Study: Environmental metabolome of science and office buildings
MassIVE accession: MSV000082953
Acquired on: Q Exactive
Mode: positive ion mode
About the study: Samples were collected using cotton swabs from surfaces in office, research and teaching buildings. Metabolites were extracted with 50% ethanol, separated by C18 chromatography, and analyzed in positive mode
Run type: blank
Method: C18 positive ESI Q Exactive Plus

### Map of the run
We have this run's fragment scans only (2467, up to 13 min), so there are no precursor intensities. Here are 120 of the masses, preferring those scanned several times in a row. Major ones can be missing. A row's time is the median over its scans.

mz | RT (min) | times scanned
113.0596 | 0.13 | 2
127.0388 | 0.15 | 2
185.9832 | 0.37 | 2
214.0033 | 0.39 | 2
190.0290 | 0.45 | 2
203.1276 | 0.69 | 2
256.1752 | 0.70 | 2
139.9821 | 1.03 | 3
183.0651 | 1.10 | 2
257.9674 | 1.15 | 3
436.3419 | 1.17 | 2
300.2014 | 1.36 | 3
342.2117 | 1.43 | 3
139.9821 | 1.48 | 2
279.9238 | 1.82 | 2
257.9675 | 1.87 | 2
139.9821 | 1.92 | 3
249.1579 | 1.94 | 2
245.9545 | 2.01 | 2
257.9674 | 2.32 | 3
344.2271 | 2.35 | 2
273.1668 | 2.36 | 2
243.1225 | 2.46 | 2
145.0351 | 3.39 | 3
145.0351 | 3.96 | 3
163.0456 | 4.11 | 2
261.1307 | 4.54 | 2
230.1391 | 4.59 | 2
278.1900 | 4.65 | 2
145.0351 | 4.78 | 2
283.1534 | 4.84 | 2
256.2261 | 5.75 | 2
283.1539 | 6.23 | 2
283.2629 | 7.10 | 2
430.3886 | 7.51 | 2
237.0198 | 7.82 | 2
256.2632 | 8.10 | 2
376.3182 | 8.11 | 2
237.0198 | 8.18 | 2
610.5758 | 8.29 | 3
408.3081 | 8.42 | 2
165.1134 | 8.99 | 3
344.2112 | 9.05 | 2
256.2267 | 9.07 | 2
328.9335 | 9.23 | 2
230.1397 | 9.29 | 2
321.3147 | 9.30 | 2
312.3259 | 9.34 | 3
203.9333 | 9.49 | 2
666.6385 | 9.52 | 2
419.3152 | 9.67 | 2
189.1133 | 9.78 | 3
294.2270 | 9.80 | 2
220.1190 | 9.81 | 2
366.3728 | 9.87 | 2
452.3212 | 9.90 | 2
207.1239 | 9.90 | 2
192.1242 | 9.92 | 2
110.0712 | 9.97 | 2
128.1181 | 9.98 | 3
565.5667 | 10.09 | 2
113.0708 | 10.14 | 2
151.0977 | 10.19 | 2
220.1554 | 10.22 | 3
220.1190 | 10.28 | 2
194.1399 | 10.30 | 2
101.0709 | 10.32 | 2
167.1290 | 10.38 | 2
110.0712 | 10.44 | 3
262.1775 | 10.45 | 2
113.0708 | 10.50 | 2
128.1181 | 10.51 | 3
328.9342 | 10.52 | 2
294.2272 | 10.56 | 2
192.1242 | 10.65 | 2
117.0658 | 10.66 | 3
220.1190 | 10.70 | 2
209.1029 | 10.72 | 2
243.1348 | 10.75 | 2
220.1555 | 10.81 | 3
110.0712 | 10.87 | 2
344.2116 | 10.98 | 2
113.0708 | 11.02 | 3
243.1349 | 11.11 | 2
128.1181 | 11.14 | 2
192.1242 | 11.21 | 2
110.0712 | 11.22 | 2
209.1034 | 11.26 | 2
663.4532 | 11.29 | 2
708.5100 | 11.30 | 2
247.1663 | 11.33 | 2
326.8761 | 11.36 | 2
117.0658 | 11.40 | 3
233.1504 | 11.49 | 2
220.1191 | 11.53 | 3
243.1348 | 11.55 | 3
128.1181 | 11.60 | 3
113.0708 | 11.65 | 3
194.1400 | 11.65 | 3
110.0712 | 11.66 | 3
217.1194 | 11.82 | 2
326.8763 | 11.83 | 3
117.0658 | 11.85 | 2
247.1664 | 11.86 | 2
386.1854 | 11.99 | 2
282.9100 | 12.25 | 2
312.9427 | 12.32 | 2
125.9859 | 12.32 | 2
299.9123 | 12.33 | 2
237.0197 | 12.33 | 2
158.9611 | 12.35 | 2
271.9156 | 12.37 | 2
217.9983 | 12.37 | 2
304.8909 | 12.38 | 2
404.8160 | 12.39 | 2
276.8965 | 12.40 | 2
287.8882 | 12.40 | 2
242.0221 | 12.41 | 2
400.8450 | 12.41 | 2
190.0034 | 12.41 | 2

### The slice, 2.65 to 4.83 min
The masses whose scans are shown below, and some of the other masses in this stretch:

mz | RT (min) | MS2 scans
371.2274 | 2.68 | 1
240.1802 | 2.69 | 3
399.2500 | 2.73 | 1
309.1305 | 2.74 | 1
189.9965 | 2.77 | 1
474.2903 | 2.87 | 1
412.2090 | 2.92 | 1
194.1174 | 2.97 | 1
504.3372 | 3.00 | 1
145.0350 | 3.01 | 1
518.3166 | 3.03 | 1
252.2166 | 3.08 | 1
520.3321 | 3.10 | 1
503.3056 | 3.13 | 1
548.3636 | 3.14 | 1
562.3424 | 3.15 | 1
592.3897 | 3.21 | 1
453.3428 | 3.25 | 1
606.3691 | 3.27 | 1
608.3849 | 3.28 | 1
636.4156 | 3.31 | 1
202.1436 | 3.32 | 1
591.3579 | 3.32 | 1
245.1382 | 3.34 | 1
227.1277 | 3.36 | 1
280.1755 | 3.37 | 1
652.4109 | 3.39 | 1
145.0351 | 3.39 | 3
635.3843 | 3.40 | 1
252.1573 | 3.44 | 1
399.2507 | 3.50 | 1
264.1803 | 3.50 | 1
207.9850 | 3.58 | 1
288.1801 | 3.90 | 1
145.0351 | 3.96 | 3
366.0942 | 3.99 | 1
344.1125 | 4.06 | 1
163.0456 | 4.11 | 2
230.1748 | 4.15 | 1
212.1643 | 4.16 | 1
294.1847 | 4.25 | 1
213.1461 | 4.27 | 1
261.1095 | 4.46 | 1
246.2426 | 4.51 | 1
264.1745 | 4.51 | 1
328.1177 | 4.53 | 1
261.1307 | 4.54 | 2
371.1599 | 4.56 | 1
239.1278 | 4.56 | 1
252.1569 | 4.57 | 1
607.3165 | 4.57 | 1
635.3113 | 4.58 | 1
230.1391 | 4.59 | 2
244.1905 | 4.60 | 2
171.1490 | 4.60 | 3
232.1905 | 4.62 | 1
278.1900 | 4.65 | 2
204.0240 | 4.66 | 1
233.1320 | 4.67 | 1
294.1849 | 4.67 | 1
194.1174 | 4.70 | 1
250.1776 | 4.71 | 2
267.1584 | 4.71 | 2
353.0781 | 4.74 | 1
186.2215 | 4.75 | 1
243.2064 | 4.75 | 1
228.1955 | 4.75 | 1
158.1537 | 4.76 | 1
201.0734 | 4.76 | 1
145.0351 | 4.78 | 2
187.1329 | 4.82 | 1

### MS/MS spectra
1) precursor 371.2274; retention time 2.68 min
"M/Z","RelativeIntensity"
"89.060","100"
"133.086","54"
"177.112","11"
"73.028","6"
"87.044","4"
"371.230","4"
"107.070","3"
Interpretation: Best structure, with high confidence: Octaethylene glycol, OCCOCCOCCOCCOCCOCCOCCOCCO (C16H34O9, [M+H]+). Estimated probability 0.92. Class: Organooxygen compounds.
Assigned peaks: 371.230: precursor; 177.112: C8H17O4+; 133.086: C6H13O3+; 89.060: C4H9O2+; 73.028: C3H5O2+
Candidates for C16H34O9 [M+H]+, with the chance of each: Octaethylene glycol, OCCOCCOCCOCCOCCOCCOCCOCCO, p=0.92; not listed, p=0.08

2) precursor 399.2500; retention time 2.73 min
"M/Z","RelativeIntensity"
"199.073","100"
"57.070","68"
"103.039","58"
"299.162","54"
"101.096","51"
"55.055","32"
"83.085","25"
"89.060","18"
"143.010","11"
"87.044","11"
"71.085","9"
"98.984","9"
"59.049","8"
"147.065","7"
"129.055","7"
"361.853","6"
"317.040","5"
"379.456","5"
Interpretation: [M+H]+ of C18H39O7P: Tri(butoxyethyl)phosphate, CCCCOCCOP(=O)(OCCOCCCC)OCCOCCCC, or an isomer much like it. Estimated probability 0.93. Class: Organic phosphoric acids and derivatives.
Assigned peaks: 299.162: C12H28O6P+; 199.073: C6H16O5P+; 147.065: C6H11O4+; 143.010: C2H8O5P+; 129.055: C6H9O3+; 103.039: C4H7O3+; 101.096: C6H13O+; 98.984: H4O4P+; 89.060: C4H9O2+; 87.044: C4H7O2+; 83.085: C6H11+; 71.085: C5H11+; 59.049: C3H7O+; 57.070: C4H9+; 55.055: C4H7+
Candidates for C18H39O7P [M+H]+, with the chance of each: Tri(butoxyethyl)phosphate, CCCCOCCOP(=O)(OCCOCCCC)OCCOCCCC, p=0.47; not listed, p=0.53

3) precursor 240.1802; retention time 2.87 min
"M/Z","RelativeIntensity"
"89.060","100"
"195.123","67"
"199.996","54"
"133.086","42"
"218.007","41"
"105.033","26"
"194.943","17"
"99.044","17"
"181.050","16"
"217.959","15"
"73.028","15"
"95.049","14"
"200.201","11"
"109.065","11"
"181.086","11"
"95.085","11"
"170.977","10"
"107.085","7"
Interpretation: Likely formula C10H22O5 ([M+NH4]+, ion C10H26NO5+). Estimated probability 0.93.
Assigned peaks: 195.123: C8H19O5+ (C2H7N lost); 109.065: C7H9O+; 107.085: C8H11+; 99.044: C5H7O2+; 95.085: C7H11+; 95.049: C6H7O+; 89.060: C4H9O2+; 73.028: C3H5O2+
Candidates for C10H22O5 [M+NH4]+, with the chance of each: 3,6,9,12-Tetraoxatetradecan-1-ol, CCOCCOCCOCCOCCO, p=0.32; not listed, p=0.68

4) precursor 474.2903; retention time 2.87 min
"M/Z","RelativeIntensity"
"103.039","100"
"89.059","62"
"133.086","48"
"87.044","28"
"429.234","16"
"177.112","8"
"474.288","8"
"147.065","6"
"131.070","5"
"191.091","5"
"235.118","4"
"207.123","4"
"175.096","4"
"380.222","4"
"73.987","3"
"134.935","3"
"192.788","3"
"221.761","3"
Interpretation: Likely formula C20H40O11 ([M+NH4]+, ion C20H44NO11+). Estimated probability 0.97.
Assigned peaks: 474.288: precursor; 429.234: C18H37O11+ (C2H7N lost); 235.118: C10H19O6+; 207.123: C9H19O5+; 191.091: C8H15O5+; 177.112: C8H17O4+; 147.065: C6H11O4+; 133.086: C6H13O3+; 131.070: C6H11O3+; 103.039: C4H7O3+; 89.059: C4H9O2+; 87.044: C4H7O2+
Candidates for C20H40O11 [M+NH4]+, with the chance of each: CCOC(=O)COCCOCCOCCOCCOCCOCCOCCOCCO (in silico), p=0.19; not listed, p=0.81

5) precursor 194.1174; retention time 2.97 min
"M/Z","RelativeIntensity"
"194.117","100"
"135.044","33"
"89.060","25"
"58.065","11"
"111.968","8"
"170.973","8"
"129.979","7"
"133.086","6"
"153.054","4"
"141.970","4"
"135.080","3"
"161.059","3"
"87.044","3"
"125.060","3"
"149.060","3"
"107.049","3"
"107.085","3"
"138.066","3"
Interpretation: Ion formula C11H16NO2+; adduct and structure open. Estimated probability 0.93.
Assigned peaks: 194.117: precursor; 149.060: C9H9O2+ (C2H7N lost); 135.080: C9H11O+ (C2H5NO lost); 135.044: C8H7O2+ (C3H9N lost); 125.060: C7H9O2+ (C4H7N lost); 107.085: C8H11+ (C3H5NO2 lost); 107.049: C7H7O+ (C4H9NO lost); 87.044: C4H7O2+; 58.065: C3H8N+
Candidates for C11H16NO2 [M]+, with the chance of each: (4-carboxyphenyl)methyl-trimethylazanium, C[N+](C)(C)Cc1ccc(C(=O)O)cc1, p=0.10; not listed, p=0.90

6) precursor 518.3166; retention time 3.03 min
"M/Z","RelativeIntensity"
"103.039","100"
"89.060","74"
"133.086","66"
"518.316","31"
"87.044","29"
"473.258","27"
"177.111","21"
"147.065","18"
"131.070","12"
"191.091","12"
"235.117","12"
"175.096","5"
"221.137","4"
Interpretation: Likely formula C22H44O12 ([M+NH4]+, ion C22H48NO12+). Estimated probability 0.94. Class: Carboxylic acids and derivatives.
Assigned peaks: 518.316: precursor; 473.258: C20H41O12+ (C2H7N lost); 235.117: C10H19O6+; 191.091: C8H15O5+; 177.111: C8H17O4+; 175.096: C8H15O4+; 147.065: C6H11O4+; 133.086: C6H13O3+; 131.070: C6H11O3+; 103.039: C4H7O3+; 89.060: C4H9O2+; 87.044: C4H7O2+
Candidates for C22H44O12 [M+NH4]+, with the chance of each: CCOC(=O)COCCOCCOCCOCCOCCOCCOCCOCCOCCO (in silico), p=0.20; COC(=O)CCOCCOCCOCCOCCOCCOCCOCCOCCOCCO, p=0.03; not listed, p=0.77

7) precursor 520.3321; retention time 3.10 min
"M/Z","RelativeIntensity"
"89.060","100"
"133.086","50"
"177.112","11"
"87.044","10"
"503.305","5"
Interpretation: undecaethylene glycol, C22H46O12, [M+NH4]+, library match (level 2). SMILES OCCOCCOCCOCCOCCOCCOCCOCCOCCOCCOCCO Regioisomers cannot be ruled out by MS2. Class: Organic oxygen compounds / Organooxygen compounds.
Assigned peaks: 503.305: C22H47O12+ (NH3 lost); 177.112: C8H17O4+; 133.086: C6H13O3+; 89.060: C4H9O2+; 87.044: C4H7O2+

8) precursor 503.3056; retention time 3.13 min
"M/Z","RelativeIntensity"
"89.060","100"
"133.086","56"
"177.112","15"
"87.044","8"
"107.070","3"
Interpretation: Elutes with scan 7, and together they fit one molecule, C22H46O12, as [M+NH4]+ there and [M+H]+ here. Neutral formula C22H46O12 ([M+H]+); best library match undecaethylene glycol, SMILES OCCOCCOCCOCCOCCOCCOCCOCCOCCOCCOCCO. Stereochemistry is not determined. Compound class: Organic oxygen compounds / Organooxygen compounds.
Assigned peaks: 177.112: C8H17O4+; 133.086: C6H13O3+; 107.070: C4H11O3+; 89.060: C4H9O2+; 87.044: C4H7O2+

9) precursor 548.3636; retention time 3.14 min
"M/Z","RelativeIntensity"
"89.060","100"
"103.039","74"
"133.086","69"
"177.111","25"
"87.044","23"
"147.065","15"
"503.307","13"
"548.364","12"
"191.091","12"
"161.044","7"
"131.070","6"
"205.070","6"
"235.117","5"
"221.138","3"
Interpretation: Likely formula C24H50O12 ([M+NH4]+, ion C24H54NO12+). Estimated probability 0.94. Class: Organooxygen compounds.
Assigned peaks: 548.364: precursor; 503.307: C22H47O12+ (C2H7N lost); 235.117: C10H19O6+; 205.070: C8H13O6+; 191.091: C8H15O5+; 177.111: C8H17O4+; 161.044: C6H9O5+; 147.065: C6H11O4+; 133.086: C6H13O3+; 131.070: C6H11O3+; 103.039: C4H7O3+; 89.060: C4H9O2+; 87.044: C4H7O2+

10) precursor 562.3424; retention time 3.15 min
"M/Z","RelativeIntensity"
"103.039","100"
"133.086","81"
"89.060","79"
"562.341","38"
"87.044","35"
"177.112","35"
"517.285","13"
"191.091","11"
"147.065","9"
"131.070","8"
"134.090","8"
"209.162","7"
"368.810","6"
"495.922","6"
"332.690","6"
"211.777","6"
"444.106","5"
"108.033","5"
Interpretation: Likely formula C24H48O13 ([M+NH4]+, ion C24H52NO13+). Estimated probability 0.97. Class: Carboxylic acids and derivatives.
Assigned peaks: 562.341: precursor; 517.285: C22H45O13+ (C2H7N lost); 191.091: C8H15O5+; 177.112: C8H17O4+; 147.065: C6H11O4+; 133.086: C6H13O3+; 131.070: C6H11O3+; 103.039: C4H7O3+; 89.060: C4H9O2+; 87.044: C4H7O2+
Candidates for C24H48O13 [M+NH4]+, with the chance of each: CCOC(=O)COCCOCCOCCOCCOCCOCCOCCOCCOCCOCCO (in silico), p=0.19; COC(=O)CCOCCOCCOCCOCCOCCOCCOCCOCCOCCOCCO, p=0.03; not listed, p=0.78

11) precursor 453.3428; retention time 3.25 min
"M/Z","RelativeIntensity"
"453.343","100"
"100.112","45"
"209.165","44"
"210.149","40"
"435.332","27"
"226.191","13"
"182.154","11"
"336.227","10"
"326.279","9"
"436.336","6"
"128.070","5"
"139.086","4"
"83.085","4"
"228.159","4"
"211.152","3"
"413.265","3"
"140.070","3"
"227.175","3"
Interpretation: Ion formula C24H45N4O4+; adduct and structure open. Estimated probability 1.00. Class: Lactams.
Assigned peaks: 453.343: precursor; 435.332: C24H43N4O3+ (H2O lost); 336.227: C18H30N3O3+; 326.279: C18H36N3O2+; 228.159: C12H22NO3+; 227.175: C12H23N2O2+; 226.191: C12H24N3O+; 210.149: C12H20NO2+; 209.165: C12H21N2O+; 182.154: C11H20NO+; 140.070: C7H10NO2+; 139.086: C7H11N2O+; 128.070: C6H10NO2+; 100.112: C6H14N+; 83.085: C6H11+

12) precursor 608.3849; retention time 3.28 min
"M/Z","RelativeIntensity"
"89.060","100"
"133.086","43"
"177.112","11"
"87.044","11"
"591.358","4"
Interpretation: Tentative: HO-PEG13-OH (C26H54O14, [M+NH4]+), C(COCCOCCO)OCCOCCOCCOCCOCCOCCOCCOCCOCCOCCO, or a close isomer.
Assigned peaks: 177.112: C8H17O4+; 133.086: C6H13O3+; 89.060: C4H9O2+; 87.044: C4H7O2+

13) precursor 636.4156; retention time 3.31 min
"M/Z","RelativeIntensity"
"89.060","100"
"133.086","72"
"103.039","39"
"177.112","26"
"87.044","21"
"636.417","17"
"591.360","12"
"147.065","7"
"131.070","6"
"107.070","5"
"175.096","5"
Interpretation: Likely formula C28H58O14 ([M+NH4]+, ion C28H62NO14+). Estimated probability 0.92.
Assigned peaks: 636.417: precursor; 591.360: C26H55O14+ (C2H7N lost); 177.112: C8H17O4+; 175.096: C8H15O4+; 147.065: C6H11O4+; 133.086: C6H13O3+; 131.070: C6H11O3+; 107.070: C4H11O3+; 103.039: C4H7O3+; 89.060: C4H9O2+; 87.044: C4H7O2+
Candidates for C28H58O14 [M+NH4]+, with the chance of each: CCOCCOCCOCCOCCOCCOCCOCCOCCOCCOCCOCCOCCOCCO, p=0.19; OCCOCCOCCOCCOCCOCCOCCCCOCCOCCOCCOCCOCCOCCO (in silico), p=0.13; not listed, p=0.68

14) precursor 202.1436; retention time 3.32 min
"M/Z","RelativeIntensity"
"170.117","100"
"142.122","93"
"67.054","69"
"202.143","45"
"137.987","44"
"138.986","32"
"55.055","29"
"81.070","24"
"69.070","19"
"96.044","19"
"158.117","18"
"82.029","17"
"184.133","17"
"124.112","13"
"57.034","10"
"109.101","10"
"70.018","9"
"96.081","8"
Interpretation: Likely formula C10H19NO3 ([M+H]+, ion C10H20NO3+). Estimated probability 0.85.
Assigned peaks: 202.143: precursor; 184.133: C10H18NO2+ (H2O lost); 170.117: C9H16NO2+ (CH4O lost); 158.117: C8H16NO2+ (C2H4O lost); 142.122: C8H16NO+ (C2H4O2 lost); 124.112: C8H14N+ (C2H6O3 lost); 109.101: C8H13+ (C2H7NO3 lost); 96.081: C6H10N+; 96.044: C5H6NO+; 82.029: C4H4NO+; 81.070: C6H9+; 69.070: C5H9+; 67.054: C5H7+; 57.034: C3H5O+; 55.055: C4H7+

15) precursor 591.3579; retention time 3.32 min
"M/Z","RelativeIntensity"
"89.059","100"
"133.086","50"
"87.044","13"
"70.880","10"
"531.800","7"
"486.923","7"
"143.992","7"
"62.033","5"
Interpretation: Comes out with scan 12, and together they fit one molecule, C26H54O14, as [M+NH4]+ there and [M+H]+ here. Best structure, with high confidence: HO-PEG13-OH, OCCOCCOCCOCCOCCOCCOCCOCCOCCOCCOCCOCCOCCO (C26H54O14, [M+H]+). Estimated probability 0.94. Class: Organooxygen compounds.
Assigned peaks: 133.086: C6H13O3+; 89.059: C4H9O2+; 87.044: C4H7O2+
Candidates for C26H54O14 [M+H]+, with the chance of each: HO-PEG13-OH, OCCOCCOCCOCCOCCOCCOCCOCCOCCOCCOCCOCCOCCO, p=0.94; not listed, p=0.06

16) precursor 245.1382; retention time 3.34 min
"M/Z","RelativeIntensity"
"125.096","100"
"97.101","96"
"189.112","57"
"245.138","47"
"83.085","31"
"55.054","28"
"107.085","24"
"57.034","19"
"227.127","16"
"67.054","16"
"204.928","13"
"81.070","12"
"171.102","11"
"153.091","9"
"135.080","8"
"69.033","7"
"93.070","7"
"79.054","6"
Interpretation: Ion formula C12H21O5+; adduct and structure open. Estimated probability 1.00.
Assigned peaks: 245.138: precursor; 227.127: C12H19O4+ (H2O lost); 189.112: C9H17O4+ (C3H4O lost); 171.102: C9H15O3+ (C3H6O2 lost); 153.091: C9H13O2+ (C3H8O3 lost); 135.080: C9H11O+; 125.096: C8H13O+; 107.085: C8H11+; 97.101: C7H13+; 93.070: C7H9+; 83.085: C6H11+; 81.070: C6H9+; 79.054: C6H7+; 69.033: C4H5O+; 67.054: C5H7+; 57.034: C3H5O+; 55.054: C4H7+

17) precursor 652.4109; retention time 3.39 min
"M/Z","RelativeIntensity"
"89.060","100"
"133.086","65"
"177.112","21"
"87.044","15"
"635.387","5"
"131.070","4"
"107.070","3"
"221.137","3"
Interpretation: Formula C28H58O15, ion [M+NH4]+. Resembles HO-PEG14-OH (O(CCOCCOCCO)CCOCCOCCOCCOCCOCCOCCOCCOCCOCCOCCO) but not peak for peak; possibly an isomer.
Assigned peaks: 635.387: C28H59O15+ (NH3 lost); 221.137: C10H21O5+; 177.112: C8H17O4+; 133.086: C6H13O3+; 131.070: C6H11O3+; 89.060: C4H9O2+; 87.044: C4H7O2+

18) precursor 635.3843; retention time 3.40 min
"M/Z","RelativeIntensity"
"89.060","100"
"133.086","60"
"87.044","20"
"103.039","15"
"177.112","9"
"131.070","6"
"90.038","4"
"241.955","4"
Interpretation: Comes out with scan 17, and together they fit one molecule, C28H58O15, as [M+NH4]+ there and [M+H]+ here. [M+H]+ of C28H58O15, probably HO-PEG14-OH, OCCOCCOCCOCCOCCOCCOCCOCCOCCOCCOCCOCCOCCOCCO. Estimated probability 0.82.
Assigned peaks: 177.112: C8H17O4+; 133.086: C6H13O3+; 131.070: C6H11O3+; 103.039: C4H7O3+; 89.060: C4H9O2+; 87.044: C4H7O2+
Candidates for C28H58O15 [M+H]+, with the chance of each: HO-PEG14-OH, OCCOCCOCCOCCOCCOCCOCCOCCOCCOCCOCCOCCOCCOCCO, p=0.82; not listed, p=0.18

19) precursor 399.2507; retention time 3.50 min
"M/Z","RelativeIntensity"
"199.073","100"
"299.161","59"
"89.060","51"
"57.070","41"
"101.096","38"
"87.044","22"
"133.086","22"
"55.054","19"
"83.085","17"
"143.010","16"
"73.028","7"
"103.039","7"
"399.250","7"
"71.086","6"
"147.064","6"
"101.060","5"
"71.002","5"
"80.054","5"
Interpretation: [M+H]+ of C18H39O7P: Tri(butoxyethyl)phosphate, CCCCOCCOP(=O)(OCCOCCCC)OCCOCCCC, or an isomer much like it. Estimated probability 0.91. Class: Organic phosphoric acids and derivatives.
Assigned peaks: 399.250: precursor; 299.161: C12H28O6P+; 199.073: C6H16O5P+; 147.064: C6H11O4+; 143.010: C2H8O5P+; 133.086: C6H13O3+; 103.039: C4H7O3+; 101.096: C6H13O+; 101.060: C5H9O2+; 89.060: C4H9O2+; 87.044: C4H7O2+; 83.085: C6H11+; 73.028: C3H5O2+; 71.086: C5H11+; 57.070: C4H9+; 55.054: C4H7+
Candidates for C18H39O7P [M+H]+, with the chance of each: Tri(butoxyethyl)phosphate, CCCCOCCOP(=O)(OCCOCCCC)OCCOCCCC, p=0.46; not listed, p=0.54

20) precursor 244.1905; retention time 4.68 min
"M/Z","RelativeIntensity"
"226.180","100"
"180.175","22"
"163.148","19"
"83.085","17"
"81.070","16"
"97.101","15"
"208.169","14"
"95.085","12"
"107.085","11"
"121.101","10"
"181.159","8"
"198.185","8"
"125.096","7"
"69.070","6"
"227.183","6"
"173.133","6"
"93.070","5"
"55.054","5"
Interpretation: Likely formula C13H25NO3 ([M+H]+, ion C13H26NO3+). Estimated probability 0.97. Class: Fatty Acyls.
Assigned peaks: 226.180: C13H24NO2+ (H2O lost); 208.169: C13H22NO+ (2 H2O lost); 198.185: C12H24NO+ (CH2O2 lost); 181.159: C12H21O+ (CH5NO2 lost); 180.175: C12H22N+ (CH2O2 + H2O lost); 173.133: C13H17+; 163.148: C12H19+; 125.096: C8H13O+; 121.101: C9H13+; 107.085: C8H11+; 97.101: C7H13+; 95.085: C7H11+; 93.070: C7H9+; 83.085: C6H11+; 81.070: C6H9+; 69.070: C5H9+; 55.054: C4H7+
Candidates for C13H25NO3 [M+H]+, with the chance of each: 13-amino-13-oxotridecanoic acid, NC(=O)CCCCCCCCCCCC(=O)O (in silico), p=0.21; not listed, p=0.79

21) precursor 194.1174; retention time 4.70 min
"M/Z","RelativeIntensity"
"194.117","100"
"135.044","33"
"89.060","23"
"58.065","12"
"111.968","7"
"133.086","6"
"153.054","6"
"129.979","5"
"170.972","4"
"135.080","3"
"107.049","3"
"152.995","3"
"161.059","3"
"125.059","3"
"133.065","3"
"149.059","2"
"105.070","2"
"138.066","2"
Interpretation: Ion formula C11H16NO2+; adduct and structure open. Estimated probability 1.00.
Assigned peaks: 194.117: precursor; 149.059: C9H9O2+ (C2H7N lost); 135.080: C9H11O+ (C2H5NO lost); 135.044: C8H7O2+ (C3H9N lost); 133.065: C9H9O+ (C2H7NO lost); 125.059: C7H9O2+ (C4H7N lost); 107.049: C7H7O+ (C4H9NO lost); 105.070: C8H9+ (C3H7NO2 lost); 58.065: C3H8N+
Candidates for C11H16NO2 [M]+, with the chance of each: (4-carboxyphenyl)methyl-trimethylazanium, C[N+](C)(C)Cc1ccc(C(=O)O)cc1, p=0.15; not listed, p=0.85

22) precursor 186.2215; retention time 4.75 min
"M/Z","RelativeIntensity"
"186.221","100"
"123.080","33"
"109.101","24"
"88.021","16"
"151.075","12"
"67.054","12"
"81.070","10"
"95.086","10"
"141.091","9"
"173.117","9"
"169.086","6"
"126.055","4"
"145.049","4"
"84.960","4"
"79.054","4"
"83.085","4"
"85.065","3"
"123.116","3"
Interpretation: Ion formula probably C12H28N+. The call may need more than this one scan.

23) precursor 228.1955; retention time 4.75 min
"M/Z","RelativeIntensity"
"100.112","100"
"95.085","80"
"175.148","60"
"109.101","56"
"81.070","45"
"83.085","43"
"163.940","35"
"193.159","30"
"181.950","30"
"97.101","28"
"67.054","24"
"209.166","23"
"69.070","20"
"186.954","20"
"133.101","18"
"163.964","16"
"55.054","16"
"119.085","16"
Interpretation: Ion formula C13H26NO2+; adduct and structure open. Estimated probability 1.00.
Assigned peaks: 193.159: C13H21O+ (H2O + NH3 lost); 175.148: C13H19+ (2 H2O + NH3 lost); 133.101: C10H13+; 119.085: C9H11+; 109.101: C8H13+; 100.112: C6H14N+; 97.101: C7H13+; 95.085: C7H11+; 83.085: C6H11+; 81.070: C6H9+; 69.070: C5H9+; 67.054: C5H7+; 55.054: C4H7+

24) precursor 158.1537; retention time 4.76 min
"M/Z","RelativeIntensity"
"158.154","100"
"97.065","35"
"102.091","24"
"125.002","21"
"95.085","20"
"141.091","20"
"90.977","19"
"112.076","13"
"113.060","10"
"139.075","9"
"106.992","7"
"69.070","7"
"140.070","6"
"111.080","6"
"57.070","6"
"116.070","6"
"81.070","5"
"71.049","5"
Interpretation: Likely formula C9H19NO ([M+H]+, ion C9H20NO+).

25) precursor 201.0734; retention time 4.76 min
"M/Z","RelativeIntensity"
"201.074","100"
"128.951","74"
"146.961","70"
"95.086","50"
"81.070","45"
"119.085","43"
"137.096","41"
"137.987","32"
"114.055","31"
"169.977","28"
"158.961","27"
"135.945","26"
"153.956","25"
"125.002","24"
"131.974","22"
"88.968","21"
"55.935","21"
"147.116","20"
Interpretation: Formula: undetermined. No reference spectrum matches.

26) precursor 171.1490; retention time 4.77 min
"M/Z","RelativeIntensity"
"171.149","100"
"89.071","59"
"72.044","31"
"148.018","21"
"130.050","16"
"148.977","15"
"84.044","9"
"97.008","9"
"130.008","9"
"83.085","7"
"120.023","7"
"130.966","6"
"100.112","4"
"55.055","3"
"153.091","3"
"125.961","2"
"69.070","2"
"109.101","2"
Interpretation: Likely formula C9H18N2O ([M+H]+, ion C9H19N2O+). A better scan would help confirm this. Estimated probability 0.87.
Assigned peaks: 171.149: precursor; 100.112: C6H14N+ (C3H5NO lost); 89.071: C3H9N2O+ (C6H10 lost); 84.044: C4H6NO+ (C5H13N lost); 83.085: C6H11+ (C3H8N2O lost); 72.044: C3H6NO+ (C6H13N lost); 55.055: C4H7+

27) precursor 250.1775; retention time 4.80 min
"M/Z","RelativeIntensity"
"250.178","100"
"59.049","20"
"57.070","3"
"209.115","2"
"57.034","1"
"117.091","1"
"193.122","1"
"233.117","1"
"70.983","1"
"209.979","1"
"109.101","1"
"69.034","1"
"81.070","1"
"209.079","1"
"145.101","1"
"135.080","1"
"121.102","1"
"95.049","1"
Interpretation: Ion formula C13H25NNaO2+; adduct and structure open. Another ion of the same compound would help confirm this. Estimated probability 0.94.
Assigned peaks: 250.178: precursor; 117.091: C6H13O2+; 109.101: C8H13+; 59.049: C3H7O+; 57.070: C4H9+; 57.034: C3H5O+

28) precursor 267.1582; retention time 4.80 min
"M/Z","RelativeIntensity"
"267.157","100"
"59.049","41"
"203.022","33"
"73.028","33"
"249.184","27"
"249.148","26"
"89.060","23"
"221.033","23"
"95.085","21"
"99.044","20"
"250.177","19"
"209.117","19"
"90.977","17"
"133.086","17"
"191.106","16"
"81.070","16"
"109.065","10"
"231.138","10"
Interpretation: Neutral losses: H2O to 249.148, 2 H2O to 231.138. Small ions: 133.086 C6H13O3+, 109.065 C7H9O+, 99.044 C5H7O2+, 95.085 C7H11+, 89.060 C4H9O2+, 81.070 C6H9+, 73.028 C3H5O2+, 59.049 C3H7O+. Commonly read as 133.086 (polyethylene glycol unit), 89.060 (polyethylene glycol unit), though other structures fit. Formula: undetermined. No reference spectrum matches.

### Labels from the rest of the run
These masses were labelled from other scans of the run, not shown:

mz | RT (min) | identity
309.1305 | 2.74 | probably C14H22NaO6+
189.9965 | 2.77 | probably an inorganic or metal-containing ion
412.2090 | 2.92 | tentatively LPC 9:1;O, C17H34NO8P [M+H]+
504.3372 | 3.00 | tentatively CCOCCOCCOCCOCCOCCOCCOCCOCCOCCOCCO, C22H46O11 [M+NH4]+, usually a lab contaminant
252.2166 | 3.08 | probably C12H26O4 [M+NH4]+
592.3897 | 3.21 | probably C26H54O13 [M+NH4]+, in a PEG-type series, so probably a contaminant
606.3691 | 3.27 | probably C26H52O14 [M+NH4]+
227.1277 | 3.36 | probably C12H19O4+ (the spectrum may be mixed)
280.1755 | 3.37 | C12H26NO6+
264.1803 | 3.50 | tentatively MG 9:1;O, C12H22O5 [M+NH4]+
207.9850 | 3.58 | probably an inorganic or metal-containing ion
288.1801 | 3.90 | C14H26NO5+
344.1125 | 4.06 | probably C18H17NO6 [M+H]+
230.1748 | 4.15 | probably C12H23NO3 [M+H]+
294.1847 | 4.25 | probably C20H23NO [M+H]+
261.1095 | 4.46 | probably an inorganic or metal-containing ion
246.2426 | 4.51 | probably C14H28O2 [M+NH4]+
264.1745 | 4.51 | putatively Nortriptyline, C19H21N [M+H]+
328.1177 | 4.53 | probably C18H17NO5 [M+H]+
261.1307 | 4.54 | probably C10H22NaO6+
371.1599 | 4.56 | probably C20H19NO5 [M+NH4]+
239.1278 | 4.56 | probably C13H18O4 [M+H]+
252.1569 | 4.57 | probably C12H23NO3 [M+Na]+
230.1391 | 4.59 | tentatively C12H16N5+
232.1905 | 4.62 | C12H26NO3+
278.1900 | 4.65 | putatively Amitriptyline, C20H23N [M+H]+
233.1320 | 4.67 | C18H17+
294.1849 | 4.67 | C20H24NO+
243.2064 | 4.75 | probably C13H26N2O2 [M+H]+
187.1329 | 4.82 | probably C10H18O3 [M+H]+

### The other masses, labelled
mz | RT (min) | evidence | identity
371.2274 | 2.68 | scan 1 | Octaethylene glycol, C16H34O9 [M+H]+, usually a lab contaminant
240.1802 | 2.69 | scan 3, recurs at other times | probably C10H22O5 [M+NH4]+ (perhaps background, or a peak's tail)
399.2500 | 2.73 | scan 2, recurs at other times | Tri(butoxyethyl)phosphate or an isomer, C18H39O7P [M+H]+, usually a lab contaminant (perhaps background, or a peak's tail)
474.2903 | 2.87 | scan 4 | probably C20H40O11 [M+NH4]+
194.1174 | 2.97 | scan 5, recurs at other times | C11H16NO2+ (perhaps background, or a peak's tail)
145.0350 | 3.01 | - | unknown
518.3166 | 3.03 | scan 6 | probably C22H44O12 [M+NH4]+
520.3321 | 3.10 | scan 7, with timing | probably [M+NH4]+ of the molecule that gives 503.3056 (putatively undecaethylene glycol), usually a lab contaminant
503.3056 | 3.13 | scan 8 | putatively undecaethylene glycol, C22H46O12 [M+H]+, usually a lab contaminant
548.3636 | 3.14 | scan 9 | probably C24H50O12 [M+NH4]+, in a PEG-type series, so probably a contaminant
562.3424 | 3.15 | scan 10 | probably C24H48O13 [M+NH4]+
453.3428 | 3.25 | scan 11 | C24H45N4O4+
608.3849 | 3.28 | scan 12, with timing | probably [M+NH4]+ of the molecule that gives 591.3579 (HO-PEG13-OH), usually a lab contaminant
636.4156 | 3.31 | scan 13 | probably C28H58O14 [M+NH4]+, in a PEG-type series, so probably a contaminant
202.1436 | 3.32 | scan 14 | probably C10H19NO3 [M+H]+
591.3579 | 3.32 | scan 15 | HO-PEG13-OH, C26H54O14 [M+H]+, usually a lab contaminant
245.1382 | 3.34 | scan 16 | C12H21O5+
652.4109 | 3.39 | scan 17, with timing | probably [M+NH4]+ of the molecule that gives 635.3843 (likely HO-PEG14-OH), usually a lab contaminant
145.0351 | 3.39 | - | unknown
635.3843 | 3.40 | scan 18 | likely HO-PEG14-OH, C28H58O15 [M+H]+, usually a lab contaminant
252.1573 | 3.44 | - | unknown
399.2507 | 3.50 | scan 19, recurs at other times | Tri(butoxyethyl)phosphate or an isomer, C18H39O7P [M+H]+, usually a lab contaminant (perhaps background, or a peak's tail)
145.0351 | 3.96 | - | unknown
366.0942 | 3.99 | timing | probably [M+Na]+ of the molecule that gives 344.1125 (C18H17NO6)
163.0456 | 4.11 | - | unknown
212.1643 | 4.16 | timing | probably [M+H-H2O]+ of the molecule that gives 230.1748 (C12H23NO3)
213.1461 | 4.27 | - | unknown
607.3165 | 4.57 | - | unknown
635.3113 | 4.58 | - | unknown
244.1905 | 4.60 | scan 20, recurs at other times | probably C13H25NO3 [M+H]+ (perhaps background, or a peak's tail)
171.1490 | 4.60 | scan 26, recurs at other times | probably C9H18N2O [M+H]+ (perhaps background, or a peak's tail)
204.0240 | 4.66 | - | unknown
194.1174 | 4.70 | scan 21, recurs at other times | C11H16NO2+ (perhaps background, or a peak's tail)
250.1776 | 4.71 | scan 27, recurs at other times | probably C13H25NNaO2+ (perhaps background, or a peak's tail)
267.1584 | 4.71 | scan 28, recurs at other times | unknown (perhaps background, or a peak's tail)
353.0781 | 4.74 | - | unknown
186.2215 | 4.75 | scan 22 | tentatively C12H28N+
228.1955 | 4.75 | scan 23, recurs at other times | C13H26NO2+ (perhaps background, or a peak's tail)
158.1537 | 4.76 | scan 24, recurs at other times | probably C9H19NO [M+H]+ (perhaps background, or a peak's tail)
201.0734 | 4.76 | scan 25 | unknown
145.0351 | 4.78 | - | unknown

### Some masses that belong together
- At 3.13 min, 2 masses probably come from one molecule, putatively undecaethylene glycol (C22H46O12), usually a lab contaminant: 503.3056 [M+H]+ and 520.3321 [M+NH4]+.
- At 3.32 min, 2 masses probably come from one molecule, HO-PEG13-OH (C26H54O14), usually a lab contaminant: 591.3579 [M+H]+ and 608.3849 [M+NH4]+.
- At 3.40 min, 2 masses probably come from one molecule, likely HO-PEG14-OH (C28H58O15), usually a lab contaminant: 635.3843 [M+H]+ and 652.4109 [M+NH4]+.
- At 4.06 min, 2 masses probably come from one molecule, C18H17NO6: 344.1125 [M+H]+ and 366.0942 [M+Na]+.
- At 4.15 min, 2 masses probably come from one molecule, C12H23NO3: 230.1748 [M+H]+ and 212.1643 [M+H-H2O]+.